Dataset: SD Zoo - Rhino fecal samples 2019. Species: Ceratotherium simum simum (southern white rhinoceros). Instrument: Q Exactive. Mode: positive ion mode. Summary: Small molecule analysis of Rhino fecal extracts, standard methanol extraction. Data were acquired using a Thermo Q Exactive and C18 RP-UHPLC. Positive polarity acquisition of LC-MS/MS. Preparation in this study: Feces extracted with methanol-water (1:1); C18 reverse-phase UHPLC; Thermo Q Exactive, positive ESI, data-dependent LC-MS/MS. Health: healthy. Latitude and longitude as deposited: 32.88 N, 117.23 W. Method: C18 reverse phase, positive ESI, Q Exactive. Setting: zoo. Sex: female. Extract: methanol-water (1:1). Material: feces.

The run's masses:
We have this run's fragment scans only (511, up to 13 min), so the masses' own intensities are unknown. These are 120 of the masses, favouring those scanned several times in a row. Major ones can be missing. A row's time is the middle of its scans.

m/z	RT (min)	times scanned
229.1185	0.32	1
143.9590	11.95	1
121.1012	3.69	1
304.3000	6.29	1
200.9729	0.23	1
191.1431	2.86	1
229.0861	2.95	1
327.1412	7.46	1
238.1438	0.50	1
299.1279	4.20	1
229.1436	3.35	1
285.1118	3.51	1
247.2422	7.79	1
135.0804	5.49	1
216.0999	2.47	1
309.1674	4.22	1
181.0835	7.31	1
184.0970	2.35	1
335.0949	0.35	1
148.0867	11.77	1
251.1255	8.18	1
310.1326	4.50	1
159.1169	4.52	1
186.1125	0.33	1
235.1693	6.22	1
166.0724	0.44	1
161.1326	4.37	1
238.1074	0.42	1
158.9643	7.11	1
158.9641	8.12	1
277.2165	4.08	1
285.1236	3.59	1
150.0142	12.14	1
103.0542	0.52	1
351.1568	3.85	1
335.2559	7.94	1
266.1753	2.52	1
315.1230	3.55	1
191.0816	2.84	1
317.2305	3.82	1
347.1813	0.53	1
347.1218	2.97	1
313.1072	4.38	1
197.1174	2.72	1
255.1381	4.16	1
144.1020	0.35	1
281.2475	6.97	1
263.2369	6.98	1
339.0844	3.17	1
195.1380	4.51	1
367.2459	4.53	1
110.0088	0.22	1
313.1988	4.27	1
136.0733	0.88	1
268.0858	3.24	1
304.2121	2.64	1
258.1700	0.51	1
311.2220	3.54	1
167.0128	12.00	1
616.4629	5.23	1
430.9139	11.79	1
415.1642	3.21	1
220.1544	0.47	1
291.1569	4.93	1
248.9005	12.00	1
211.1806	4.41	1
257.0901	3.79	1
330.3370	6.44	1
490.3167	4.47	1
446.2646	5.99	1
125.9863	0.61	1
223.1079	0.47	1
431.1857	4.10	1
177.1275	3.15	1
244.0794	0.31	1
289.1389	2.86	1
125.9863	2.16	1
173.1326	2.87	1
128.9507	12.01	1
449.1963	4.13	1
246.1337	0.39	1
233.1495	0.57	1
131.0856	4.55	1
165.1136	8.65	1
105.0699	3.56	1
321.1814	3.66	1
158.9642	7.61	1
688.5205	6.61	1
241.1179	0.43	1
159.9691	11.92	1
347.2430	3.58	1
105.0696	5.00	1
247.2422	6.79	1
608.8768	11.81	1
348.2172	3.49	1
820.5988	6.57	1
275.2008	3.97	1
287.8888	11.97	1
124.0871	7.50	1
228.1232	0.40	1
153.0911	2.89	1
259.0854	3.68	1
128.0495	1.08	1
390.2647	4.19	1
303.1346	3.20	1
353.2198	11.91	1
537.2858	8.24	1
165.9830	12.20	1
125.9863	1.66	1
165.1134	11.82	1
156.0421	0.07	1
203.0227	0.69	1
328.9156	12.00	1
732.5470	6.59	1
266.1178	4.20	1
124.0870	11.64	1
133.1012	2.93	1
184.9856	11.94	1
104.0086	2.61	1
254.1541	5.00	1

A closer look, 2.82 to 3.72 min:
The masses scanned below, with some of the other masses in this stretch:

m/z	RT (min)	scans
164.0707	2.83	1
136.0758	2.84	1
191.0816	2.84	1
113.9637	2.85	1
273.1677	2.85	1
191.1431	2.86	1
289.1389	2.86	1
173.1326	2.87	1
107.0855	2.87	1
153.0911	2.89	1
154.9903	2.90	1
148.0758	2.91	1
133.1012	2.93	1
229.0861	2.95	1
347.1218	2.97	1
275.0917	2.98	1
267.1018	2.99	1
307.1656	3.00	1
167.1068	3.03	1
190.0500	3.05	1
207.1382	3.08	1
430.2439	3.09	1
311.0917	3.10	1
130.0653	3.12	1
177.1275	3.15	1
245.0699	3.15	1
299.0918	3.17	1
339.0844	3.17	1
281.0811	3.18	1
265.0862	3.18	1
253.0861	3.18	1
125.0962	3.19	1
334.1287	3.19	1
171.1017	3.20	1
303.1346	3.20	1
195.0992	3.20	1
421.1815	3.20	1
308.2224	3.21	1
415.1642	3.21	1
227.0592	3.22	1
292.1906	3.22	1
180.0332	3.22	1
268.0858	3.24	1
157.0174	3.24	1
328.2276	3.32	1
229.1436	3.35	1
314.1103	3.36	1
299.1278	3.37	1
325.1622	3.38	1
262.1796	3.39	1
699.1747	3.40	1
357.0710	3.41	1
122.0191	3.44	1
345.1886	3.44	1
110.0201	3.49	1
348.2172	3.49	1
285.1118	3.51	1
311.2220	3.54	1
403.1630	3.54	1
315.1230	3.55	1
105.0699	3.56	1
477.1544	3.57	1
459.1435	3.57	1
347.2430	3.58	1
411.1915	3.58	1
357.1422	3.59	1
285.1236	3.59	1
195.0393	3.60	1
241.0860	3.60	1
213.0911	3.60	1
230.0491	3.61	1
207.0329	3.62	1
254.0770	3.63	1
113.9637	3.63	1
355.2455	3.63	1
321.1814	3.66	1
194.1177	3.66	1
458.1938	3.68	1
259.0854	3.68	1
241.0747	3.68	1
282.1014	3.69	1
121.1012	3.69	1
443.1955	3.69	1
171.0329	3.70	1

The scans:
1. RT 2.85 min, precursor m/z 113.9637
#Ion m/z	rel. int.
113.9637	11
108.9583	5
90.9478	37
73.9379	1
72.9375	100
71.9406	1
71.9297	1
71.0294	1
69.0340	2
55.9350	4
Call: Probably not a sample metabolite as such: iron adduct ion, FeC2H4NO+. (p = 0.97)

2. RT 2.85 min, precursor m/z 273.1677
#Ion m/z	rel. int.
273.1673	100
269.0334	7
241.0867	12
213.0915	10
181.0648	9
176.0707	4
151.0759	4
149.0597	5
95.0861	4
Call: Tentative composition C12H26NaO5+. Another ion of the same compound would help confirm this.

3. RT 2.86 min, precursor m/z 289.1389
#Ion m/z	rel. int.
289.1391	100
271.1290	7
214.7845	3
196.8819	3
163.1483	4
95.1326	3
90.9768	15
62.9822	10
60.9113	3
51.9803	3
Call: Losses from the precursor: H2O to 271.1290. Small ions: 163.1483 C12H19+.

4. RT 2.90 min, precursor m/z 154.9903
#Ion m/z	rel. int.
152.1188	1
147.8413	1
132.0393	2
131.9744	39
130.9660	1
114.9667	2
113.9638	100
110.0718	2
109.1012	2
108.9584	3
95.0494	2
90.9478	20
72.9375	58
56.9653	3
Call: Reads as inorganic or metal-containing ion. (p = 0.80)

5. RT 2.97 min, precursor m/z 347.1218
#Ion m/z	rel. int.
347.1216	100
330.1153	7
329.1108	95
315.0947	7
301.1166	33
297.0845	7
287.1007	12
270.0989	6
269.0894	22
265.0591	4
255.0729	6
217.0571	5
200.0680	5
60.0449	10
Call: Tentative formulas, best first: C12H24KN2O7+ 0.40; C15H20N2NaO6+ 0.25; C10H24N2O9P+ 0.22. Losses from the precursor: H2O to 329.1108, CH2O2 to 301.1166, C2H4O2 to 287.1007. Small ions: 60.0449 C2H6NO+.

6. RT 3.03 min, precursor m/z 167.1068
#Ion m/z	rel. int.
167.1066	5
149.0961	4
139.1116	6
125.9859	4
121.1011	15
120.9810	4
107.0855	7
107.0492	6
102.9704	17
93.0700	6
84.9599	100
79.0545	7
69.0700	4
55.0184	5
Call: Peaks explained: 139.1116 C9H15O+, 121.1011 C9H13+, 107.0855 C8H11+, 79.0545 C6H7+. The ion is C10H15O2+. Much of the strong signal is not assigned to this ion.

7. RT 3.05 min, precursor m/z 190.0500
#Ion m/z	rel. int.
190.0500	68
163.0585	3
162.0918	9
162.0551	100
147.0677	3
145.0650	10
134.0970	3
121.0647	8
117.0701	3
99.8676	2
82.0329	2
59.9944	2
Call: [M+H]+ of C10H7NO3; best candidate, uncertain: Kynurenic acid, O=C(O)c1cc(=O)c2ccccc2[nH]1. (p = 0.53).
Ranked candidates for C10H7NO3 [M+H]+: Kynurenic acid, O=C(O)c1cc(=O)c2ccccc2[nH]1 0.53; 8-hydroxy-2-quinolinecarboxylic acid, O=C(O)c1ccc2cccc(O)c2n1 0.07; something else 0.40

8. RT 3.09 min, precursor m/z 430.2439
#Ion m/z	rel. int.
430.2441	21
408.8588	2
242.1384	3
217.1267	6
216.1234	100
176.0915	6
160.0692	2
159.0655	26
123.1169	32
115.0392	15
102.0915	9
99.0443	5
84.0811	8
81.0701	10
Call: Assigned ions: 216.1234 C10H18NO4+, 123.1169 C9H15+. [M+H]+ of C21H35NO8, probably COC(=O)CCC(=O)OCCN1C(C)(C)CC(OC(=O)CCC(=O)OC)CC1(C)C. (p = 0.78).
Ranked candidates for C21H35NO8 [M+H]+: COC(=O)CCC(=O)OCCN1C(C)(C)CC(OC(=O)CCC(=O)OC)CC1(C)C 0.78; something else 0.22

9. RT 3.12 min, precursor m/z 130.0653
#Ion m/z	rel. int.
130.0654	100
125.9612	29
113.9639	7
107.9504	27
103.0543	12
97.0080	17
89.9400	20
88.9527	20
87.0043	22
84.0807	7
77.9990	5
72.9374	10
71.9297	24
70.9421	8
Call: Tentative composition C9H8N+. Much of the strong signal is not assigned to this ion.

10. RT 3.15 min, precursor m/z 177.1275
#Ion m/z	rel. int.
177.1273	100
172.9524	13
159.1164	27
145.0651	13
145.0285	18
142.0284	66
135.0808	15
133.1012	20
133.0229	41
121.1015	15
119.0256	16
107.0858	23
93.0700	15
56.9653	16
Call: The ion is C12H17O+.

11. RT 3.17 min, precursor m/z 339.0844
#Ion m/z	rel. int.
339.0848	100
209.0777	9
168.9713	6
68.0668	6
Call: Tentative composition C17H16NaO6+. This scan alone may not settle the call.

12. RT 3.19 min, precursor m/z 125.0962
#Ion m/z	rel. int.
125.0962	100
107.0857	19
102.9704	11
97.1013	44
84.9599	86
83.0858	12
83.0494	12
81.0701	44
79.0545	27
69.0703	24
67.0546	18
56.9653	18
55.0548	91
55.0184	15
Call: C8H13O+; most likely C8H12O as [M+H]+. No structure assigned. (p = 0.79)

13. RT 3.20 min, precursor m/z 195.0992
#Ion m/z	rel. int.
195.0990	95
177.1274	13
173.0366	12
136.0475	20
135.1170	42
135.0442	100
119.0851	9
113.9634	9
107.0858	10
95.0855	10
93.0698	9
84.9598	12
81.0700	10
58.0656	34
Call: Tentative composition C9H16NaO3+. This spectrum alone may not be enough to confirm it.

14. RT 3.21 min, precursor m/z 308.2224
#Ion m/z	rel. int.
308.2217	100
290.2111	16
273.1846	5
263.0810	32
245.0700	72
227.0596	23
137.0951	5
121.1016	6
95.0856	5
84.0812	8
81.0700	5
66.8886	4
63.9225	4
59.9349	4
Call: The ion is C18H30NO3+. This scan alone may not settle the call. Much of the strong signal is not assigned to this ion.

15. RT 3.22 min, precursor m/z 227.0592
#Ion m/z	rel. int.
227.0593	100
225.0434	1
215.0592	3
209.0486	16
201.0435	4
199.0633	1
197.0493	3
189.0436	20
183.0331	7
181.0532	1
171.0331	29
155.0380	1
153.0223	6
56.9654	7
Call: Reads as metal adduct ion. (p = 0.97)

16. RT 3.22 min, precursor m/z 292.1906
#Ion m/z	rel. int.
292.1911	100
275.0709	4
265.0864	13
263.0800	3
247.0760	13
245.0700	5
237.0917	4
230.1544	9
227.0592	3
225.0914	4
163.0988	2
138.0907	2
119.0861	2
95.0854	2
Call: Small ions: 119.0861 C9H11+, 95.0854 C7H11+.

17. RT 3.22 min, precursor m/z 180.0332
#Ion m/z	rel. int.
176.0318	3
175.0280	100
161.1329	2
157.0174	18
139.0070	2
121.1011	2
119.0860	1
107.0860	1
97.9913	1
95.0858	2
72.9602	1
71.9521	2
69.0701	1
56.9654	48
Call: Probably not a sample metabolite as such: calcium adduct ion, CaC7H10NO2+. (p = 0.60)

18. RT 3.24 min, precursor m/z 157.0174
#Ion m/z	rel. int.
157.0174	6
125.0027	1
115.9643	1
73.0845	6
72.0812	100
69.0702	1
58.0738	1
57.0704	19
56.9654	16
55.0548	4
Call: Reads as inorganic or metal-containing ion. This scan alone may not settle the call. (p = 0.78)

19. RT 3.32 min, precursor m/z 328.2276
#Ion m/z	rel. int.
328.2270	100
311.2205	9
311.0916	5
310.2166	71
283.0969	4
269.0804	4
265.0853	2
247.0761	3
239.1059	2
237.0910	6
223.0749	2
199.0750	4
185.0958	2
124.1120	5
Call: [M+H]+ of C21H29NO2; a weak lead is butorphanol, Oc1ccc2c(c1)C13CCCCC1(O)C(C2)N(CC1CCC1)CC3 or something close to it. (p = 0.62).
Ranked candidates for C21H29NO2 [M+H]+: butorphanol, Oc1ccc2c(c1)C13CCCCC1(O)C(C2)N(CC1CCC1)CC3 0.42; Cc1ccc(O)cc1C12CCCCC1(O)C1C(C2)N1CC1CCC1 0.12; Oc1cc(CC2CCC2)c2c(c1)C13CCCCC1(O)C(C2)NCC3 0.10; Oc1cccc2c1C13CCCCC1(O)C(C2)N(CC1CCC1)CC3 0.08; Cc1cc(O)cc2c1CC1N(C3CCC3)CCC23CCCCC13O 0.08; something else 0.20

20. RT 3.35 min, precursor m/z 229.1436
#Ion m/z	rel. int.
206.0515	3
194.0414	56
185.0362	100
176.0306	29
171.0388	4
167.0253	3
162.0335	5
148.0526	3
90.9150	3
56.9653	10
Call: The ion is C12H21O4+. Another ion of the same compound would help confirm this. Much of the strong signal is not assigned to this ion.

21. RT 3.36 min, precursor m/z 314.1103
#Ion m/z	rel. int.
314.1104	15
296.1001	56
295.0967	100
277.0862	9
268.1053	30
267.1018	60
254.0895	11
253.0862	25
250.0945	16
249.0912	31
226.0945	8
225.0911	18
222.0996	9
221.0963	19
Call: Tentative composition C18H17O5+. The selected precursor is its M+1 isotope peak. (p = 0.70)

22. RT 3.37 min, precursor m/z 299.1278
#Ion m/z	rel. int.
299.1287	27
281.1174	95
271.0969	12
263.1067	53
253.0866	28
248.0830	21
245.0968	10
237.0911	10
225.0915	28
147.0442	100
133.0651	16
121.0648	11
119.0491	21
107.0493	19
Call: Fragment formulas: 281.1174 C18H17O3+, 263.1067 C18H15O2+, 253.0866 C16H13O3+, 225.0915 C15H13O2+, 147.0442 C9H7O2+, 119.0491 C8H7O+. [M+H]+ of C18H18O4, probably Enterolactone, O=C1OCC(Cc2cccc(O)c2)C1Cc1cccc(O)c1. (p = 0.74).
Ranked candidates for C18H18O4 [M+H]+: Enterolactone, O=C1OCC(Cc2cccc(O)c2)C1Cc1cccc(O)c1 0.74; something else 0.26

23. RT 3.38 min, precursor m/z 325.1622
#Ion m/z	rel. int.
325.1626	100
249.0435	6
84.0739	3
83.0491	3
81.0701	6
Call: Tentative composition C15H26NaO6+. This scan alone may not settle the call.

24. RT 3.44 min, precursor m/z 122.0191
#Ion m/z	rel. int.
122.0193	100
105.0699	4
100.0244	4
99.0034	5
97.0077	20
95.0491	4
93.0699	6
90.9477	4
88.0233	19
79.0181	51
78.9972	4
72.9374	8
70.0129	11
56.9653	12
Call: No confident match or formula.

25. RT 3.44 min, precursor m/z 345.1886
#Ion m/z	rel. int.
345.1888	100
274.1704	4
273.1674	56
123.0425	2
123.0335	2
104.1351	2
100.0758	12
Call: Assigned ions: 273.1674 C12H26NaO5+, 123.0425 C5H8NaO2+. [M+Na]+ of C15H30O7; best candidate, uncertain: CCCCOCCOCCOCCOCCOCCC(=O)O. (p = 0.67).
Ranked candidates for C15H30O7 [M+Na]+: CCCCOCCOCCOCCOCCOCCC(=O)O 0.67; something else 0.33

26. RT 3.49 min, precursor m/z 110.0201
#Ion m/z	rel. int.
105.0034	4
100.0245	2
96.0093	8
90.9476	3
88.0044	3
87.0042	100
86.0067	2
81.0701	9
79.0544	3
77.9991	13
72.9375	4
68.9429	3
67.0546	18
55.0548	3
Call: Reads as inorganic or metal-containing ion. This scan alone may not settle the call. (p = 0.90)

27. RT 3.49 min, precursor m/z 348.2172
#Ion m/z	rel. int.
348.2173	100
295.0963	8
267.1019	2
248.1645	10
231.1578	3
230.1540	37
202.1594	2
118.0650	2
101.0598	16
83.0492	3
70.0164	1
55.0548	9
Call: Tentative composition C20H30NO4+. (p = 0.89).
Ranked candidates for C20H30NO4 [M]+: O=C(O)CCCCCCCC=Cc1cccc[n+]1CCCCC(=O)O (in silico) 0.13; O=C(O)CCCCCCCC=Cc1ccc[n+](CCCCC(=O)O)c1 (in silico) 0.04; something else 0.83

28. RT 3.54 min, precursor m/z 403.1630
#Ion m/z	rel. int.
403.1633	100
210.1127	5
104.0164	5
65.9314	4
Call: Tentative composition C22H24N2NaO4+. This scan alone may not settle the call.

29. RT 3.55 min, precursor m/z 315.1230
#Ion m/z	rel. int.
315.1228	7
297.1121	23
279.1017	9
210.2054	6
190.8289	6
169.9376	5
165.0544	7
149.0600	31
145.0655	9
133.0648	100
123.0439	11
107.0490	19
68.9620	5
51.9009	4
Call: Peaks explained: 149.0600 C9H9O2+, 133.0648 C9H9O+. C18H19O5+; most likely C18H18O5 as [M+H]+. No structure assigned. (p = 0.96). Class: Furanoid lignans.
Ranked candidates for C18H18O5 [M+H]+: 5-Hydroxyenterolactone, O=C1OCC(Cc2cccc(O)c2)C1Cc1cc(O)cc(O)c1 0.26; 4'-Hydroxyenterolactone, O=C1OCC(Cc2ccc(O)c(O)c2)C1Cc1cccc(O)c1 0.10; 4-Hydroxyenterolactone, O=C1OCC(Cc2cccc(O)c2)C1Cc1ccc(O)c(O)c1 0.08; 6'-Hydroxyenterolactone, O=C1OCC(Cc2cc(O)ccc2O)C1Cc1cccc(O)c1 0.04; 6-Hydroxyenterolactone, O=C1OCC(Cc2cccc(O)c2)C1Cc1cc(O)ccc1O 0.04; something else 0.48

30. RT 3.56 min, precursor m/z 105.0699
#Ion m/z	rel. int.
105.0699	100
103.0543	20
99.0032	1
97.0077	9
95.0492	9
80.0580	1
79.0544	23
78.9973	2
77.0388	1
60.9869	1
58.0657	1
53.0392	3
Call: Fragments: 79.0544 C6H7+, 77.0388 C6H5+, 53.0392 C4H5+. The ion is C8H9+.

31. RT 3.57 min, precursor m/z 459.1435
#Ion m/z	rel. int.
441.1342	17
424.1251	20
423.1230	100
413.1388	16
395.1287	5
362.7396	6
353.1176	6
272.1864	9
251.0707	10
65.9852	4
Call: Tentative composition C27H23O7+. Another ion of the same compound would help confirm this. (p = 0.83)

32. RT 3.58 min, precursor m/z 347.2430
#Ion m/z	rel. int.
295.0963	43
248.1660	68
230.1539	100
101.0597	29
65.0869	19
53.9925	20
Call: Tentative composition C18H35O6+. This scan alone may not settle the call. Much of the strong signal is not assigned to this ion.

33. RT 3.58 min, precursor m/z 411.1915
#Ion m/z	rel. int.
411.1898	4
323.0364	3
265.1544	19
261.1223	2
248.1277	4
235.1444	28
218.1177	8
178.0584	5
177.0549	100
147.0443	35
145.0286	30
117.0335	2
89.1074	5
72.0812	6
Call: [M+H]+ of C23H26N2O5, probably COc1cc(C=CC(=O)NCCCCNC(=O)C=Cc2ccc(O)cc2)ccc1O. (p = 0.73).
Ranked candidates for C23H26N2O5 [M+H]+: COc1cc(C=CC(=O)NCCCCNC(=O)C=Cc2ccc(O)cc2)ccc1O 0.73; Coumaroyl feruloylputrescine, COc1cc(C=CC(=O)N(CCCCN)C(=O)C=Cc2ccc(O)cc2)ccc1O 0.04; something else 0.23

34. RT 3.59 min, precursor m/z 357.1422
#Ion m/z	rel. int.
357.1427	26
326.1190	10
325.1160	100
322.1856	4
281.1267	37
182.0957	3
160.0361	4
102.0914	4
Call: C17H22N2NaO5+; most likely C17H22N2O5 as [M+Na]+. No structure assigned. (p = 0.80)

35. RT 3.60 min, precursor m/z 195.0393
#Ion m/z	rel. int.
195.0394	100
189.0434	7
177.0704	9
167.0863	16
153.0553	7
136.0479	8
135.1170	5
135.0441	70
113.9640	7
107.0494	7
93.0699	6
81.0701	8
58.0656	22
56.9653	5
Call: No annotation.

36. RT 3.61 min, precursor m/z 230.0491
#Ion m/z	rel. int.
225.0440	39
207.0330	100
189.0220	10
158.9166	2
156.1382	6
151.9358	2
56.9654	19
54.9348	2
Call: Reads as siloxane background ion. (p = 0.95)

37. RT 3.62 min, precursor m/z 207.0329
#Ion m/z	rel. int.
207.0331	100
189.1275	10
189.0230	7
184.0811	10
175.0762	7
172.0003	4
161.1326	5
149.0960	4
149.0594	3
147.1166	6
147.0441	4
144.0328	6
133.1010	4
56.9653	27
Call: Losses from the precursor: H2O to 189.0230.

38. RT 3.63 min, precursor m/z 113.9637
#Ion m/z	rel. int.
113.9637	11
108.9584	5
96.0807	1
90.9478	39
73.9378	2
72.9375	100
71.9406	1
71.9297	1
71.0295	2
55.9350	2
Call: Probably not a sample metabolite as such: iron adduct ion, FeC2H4NO+. (p = 0.97)

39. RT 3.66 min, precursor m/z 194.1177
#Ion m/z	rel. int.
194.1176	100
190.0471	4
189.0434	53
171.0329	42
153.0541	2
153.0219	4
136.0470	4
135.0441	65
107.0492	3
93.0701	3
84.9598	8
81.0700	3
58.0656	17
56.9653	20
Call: Assigned ions: 135.0441 C8H7O2+, 107.0492 C7H7O+, 93.0701 C7H9+, 81.0700 C6H9+, 58.0656 C3H8N+. The ion is C11H16NO2+.

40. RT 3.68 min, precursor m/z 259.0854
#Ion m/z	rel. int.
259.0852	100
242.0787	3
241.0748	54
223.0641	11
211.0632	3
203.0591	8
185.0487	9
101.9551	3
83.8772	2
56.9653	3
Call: Reads as metal adduct ion. (p = 0.90)

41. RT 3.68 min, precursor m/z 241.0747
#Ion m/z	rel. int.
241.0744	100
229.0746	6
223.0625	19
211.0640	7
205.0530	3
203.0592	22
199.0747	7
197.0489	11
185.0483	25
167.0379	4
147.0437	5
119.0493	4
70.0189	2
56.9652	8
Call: Losses from the precursor: CH2O to 211.0640, 2 H2O to 205.0530.

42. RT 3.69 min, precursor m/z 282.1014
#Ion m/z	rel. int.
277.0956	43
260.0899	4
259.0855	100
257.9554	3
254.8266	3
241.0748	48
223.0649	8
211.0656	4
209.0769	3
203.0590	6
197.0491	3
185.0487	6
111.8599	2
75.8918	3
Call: Reads as metal adduct ion. (p = 0.75)

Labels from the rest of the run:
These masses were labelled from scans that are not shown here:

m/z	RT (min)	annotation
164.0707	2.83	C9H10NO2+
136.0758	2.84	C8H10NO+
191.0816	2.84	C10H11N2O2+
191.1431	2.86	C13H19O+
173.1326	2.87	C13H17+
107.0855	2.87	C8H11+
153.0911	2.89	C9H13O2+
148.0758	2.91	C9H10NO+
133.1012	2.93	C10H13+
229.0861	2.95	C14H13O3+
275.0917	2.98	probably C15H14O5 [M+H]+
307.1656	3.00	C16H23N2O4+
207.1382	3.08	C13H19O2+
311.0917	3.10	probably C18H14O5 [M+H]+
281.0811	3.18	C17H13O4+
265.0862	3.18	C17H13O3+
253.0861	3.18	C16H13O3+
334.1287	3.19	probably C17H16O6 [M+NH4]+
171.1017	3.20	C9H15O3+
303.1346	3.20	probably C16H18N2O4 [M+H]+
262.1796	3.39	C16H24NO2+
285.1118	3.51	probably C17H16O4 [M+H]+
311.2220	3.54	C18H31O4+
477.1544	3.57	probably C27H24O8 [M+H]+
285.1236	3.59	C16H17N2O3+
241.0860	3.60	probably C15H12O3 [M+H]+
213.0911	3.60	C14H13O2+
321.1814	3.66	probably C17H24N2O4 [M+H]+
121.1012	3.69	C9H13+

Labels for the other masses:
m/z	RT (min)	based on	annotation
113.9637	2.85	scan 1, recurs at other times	probably an iron adduct ion (perhaps background, or a peak's tail)
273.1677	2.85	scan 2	tentatively C12H26NaO5+
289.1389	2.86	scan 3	unlabelled
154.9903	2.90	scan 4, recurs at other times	probably an inorganic or metal-containing ion (perhaps background, or a peak's tail)
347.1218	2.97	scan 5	unlabelled
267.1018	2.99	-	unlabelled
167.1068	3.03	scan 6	probably C10H15O2+ (the spectrum may be mixed)
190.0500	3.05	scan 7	tentatively Kynurenic acid, C10H7NO3 [M+H]+
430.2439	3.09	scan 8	likely COC(=O)CCC(=O)OCCN1C(C)(C)CC(OC(=O)CCC(=O)OC)CC1(C)C, C21H35NO8 [M+H]+, usually a lab contaminant
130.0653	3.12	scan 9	tentatively C9H8N+ (the spectrum may be mixed)
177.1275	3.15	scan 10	probably C12H17O+
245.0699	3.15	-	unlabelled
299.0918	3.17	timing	probably [M+H-H2O]+ of the molecule that gives 334.1287 (C17H16O6)
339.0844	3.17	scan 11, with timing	probably [M+Na]+ of the molecule that gives 334.1287 (C17H16O6)
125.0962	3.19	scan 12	probably C8H12O [M+H]+
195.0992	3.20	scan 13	tentatively C9H16NaO3+
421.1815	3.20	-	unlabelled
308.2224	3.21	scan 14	probably C18H30NO3+ (the spectrum may be mixed)
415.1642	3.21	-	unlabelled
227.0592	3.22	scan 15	probably a metal adduct ion
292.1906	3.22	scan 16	unlabelled
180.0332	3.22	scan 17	probably a calcium adduct ion
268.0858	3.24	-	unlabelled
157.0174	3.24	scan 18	probably an inorganic or metal-containing ion
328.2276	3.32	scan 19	tentatively butorphanol or an isomer, C21H29NO2 [M+H]+
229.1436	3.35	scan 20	probably C12H21O4+ (the spectrum may be mixed)
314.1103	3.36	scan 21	perhaps an isotope peak of C18H17O5+
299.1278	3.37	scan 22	likely Enterolactone, C18H18O4 [M+H]+
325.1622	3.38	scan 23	tentatively C15H26NaO6+
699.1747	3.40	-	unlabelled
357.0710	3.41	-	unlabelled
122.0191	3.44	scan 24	unlabelled
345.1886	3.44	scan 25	tentatively CCCCOCCOCCOCCOCCOCCC(=O)O, C15H30O7 [M+Na]+, usually a lab contaminant
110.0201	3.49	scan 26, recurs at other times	probably an inorganic or metal-containing ion (perhaps background, or a peak's tail)
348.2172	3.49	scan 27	tentatively C20H30NO4+
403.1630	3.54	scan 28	tentatively C22H24N2NaO4+
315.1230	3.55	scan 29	probably C18H18O5 [M+H]+
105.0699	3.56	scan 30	probably C8H9+
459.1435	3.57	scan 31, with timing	probably [M+H-H2O]+ of the molecule that gives 477.1544 (C27H24O8)
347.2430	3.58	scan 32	tentatively C18H35O6+ (the spectrum may be mixed)
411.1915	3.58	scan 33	likely COc1cc(C=CC(=O)NCCCCNC(=O)C=Cc2ccc(O)cc2)ccc1O, C23H26N2O5 [M+H]+
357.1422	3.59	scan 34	probably C17H22N2O5 [M+Na]+
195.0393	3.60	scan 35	unlabelled
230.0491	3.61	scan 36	probably a siloxane background ion
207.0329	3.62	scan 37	unlabelled
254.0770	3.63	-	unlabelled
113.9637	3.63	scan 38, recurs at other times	probably an iron adduct ion (perhaps background, or a peak's tail)
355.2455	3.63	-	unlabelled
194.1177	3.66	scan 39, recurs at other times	probably C11H16NO2+ (perhaps background, or a peak's tail)
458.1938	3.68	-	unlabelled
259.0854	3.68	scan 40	probably a metal adduct ion
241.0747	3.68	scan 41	unlabelled
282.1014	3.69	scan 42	probably a metal adduct ion
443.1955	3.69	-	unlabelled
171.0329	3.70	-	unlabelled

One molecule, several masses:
- At 3.19 min, 3 masses probably come from one molecule, C17H16O6: 334.1287 [M+NH4]+, 339.0844 [M+Na]+ and 299.0918 [M+H-H2O]+.
- At 3.57 min, 2 masses probably come from one molecule, C27H24O8: 477.1544 [M+H]+ and 459.1435 [M+H-H2O]+.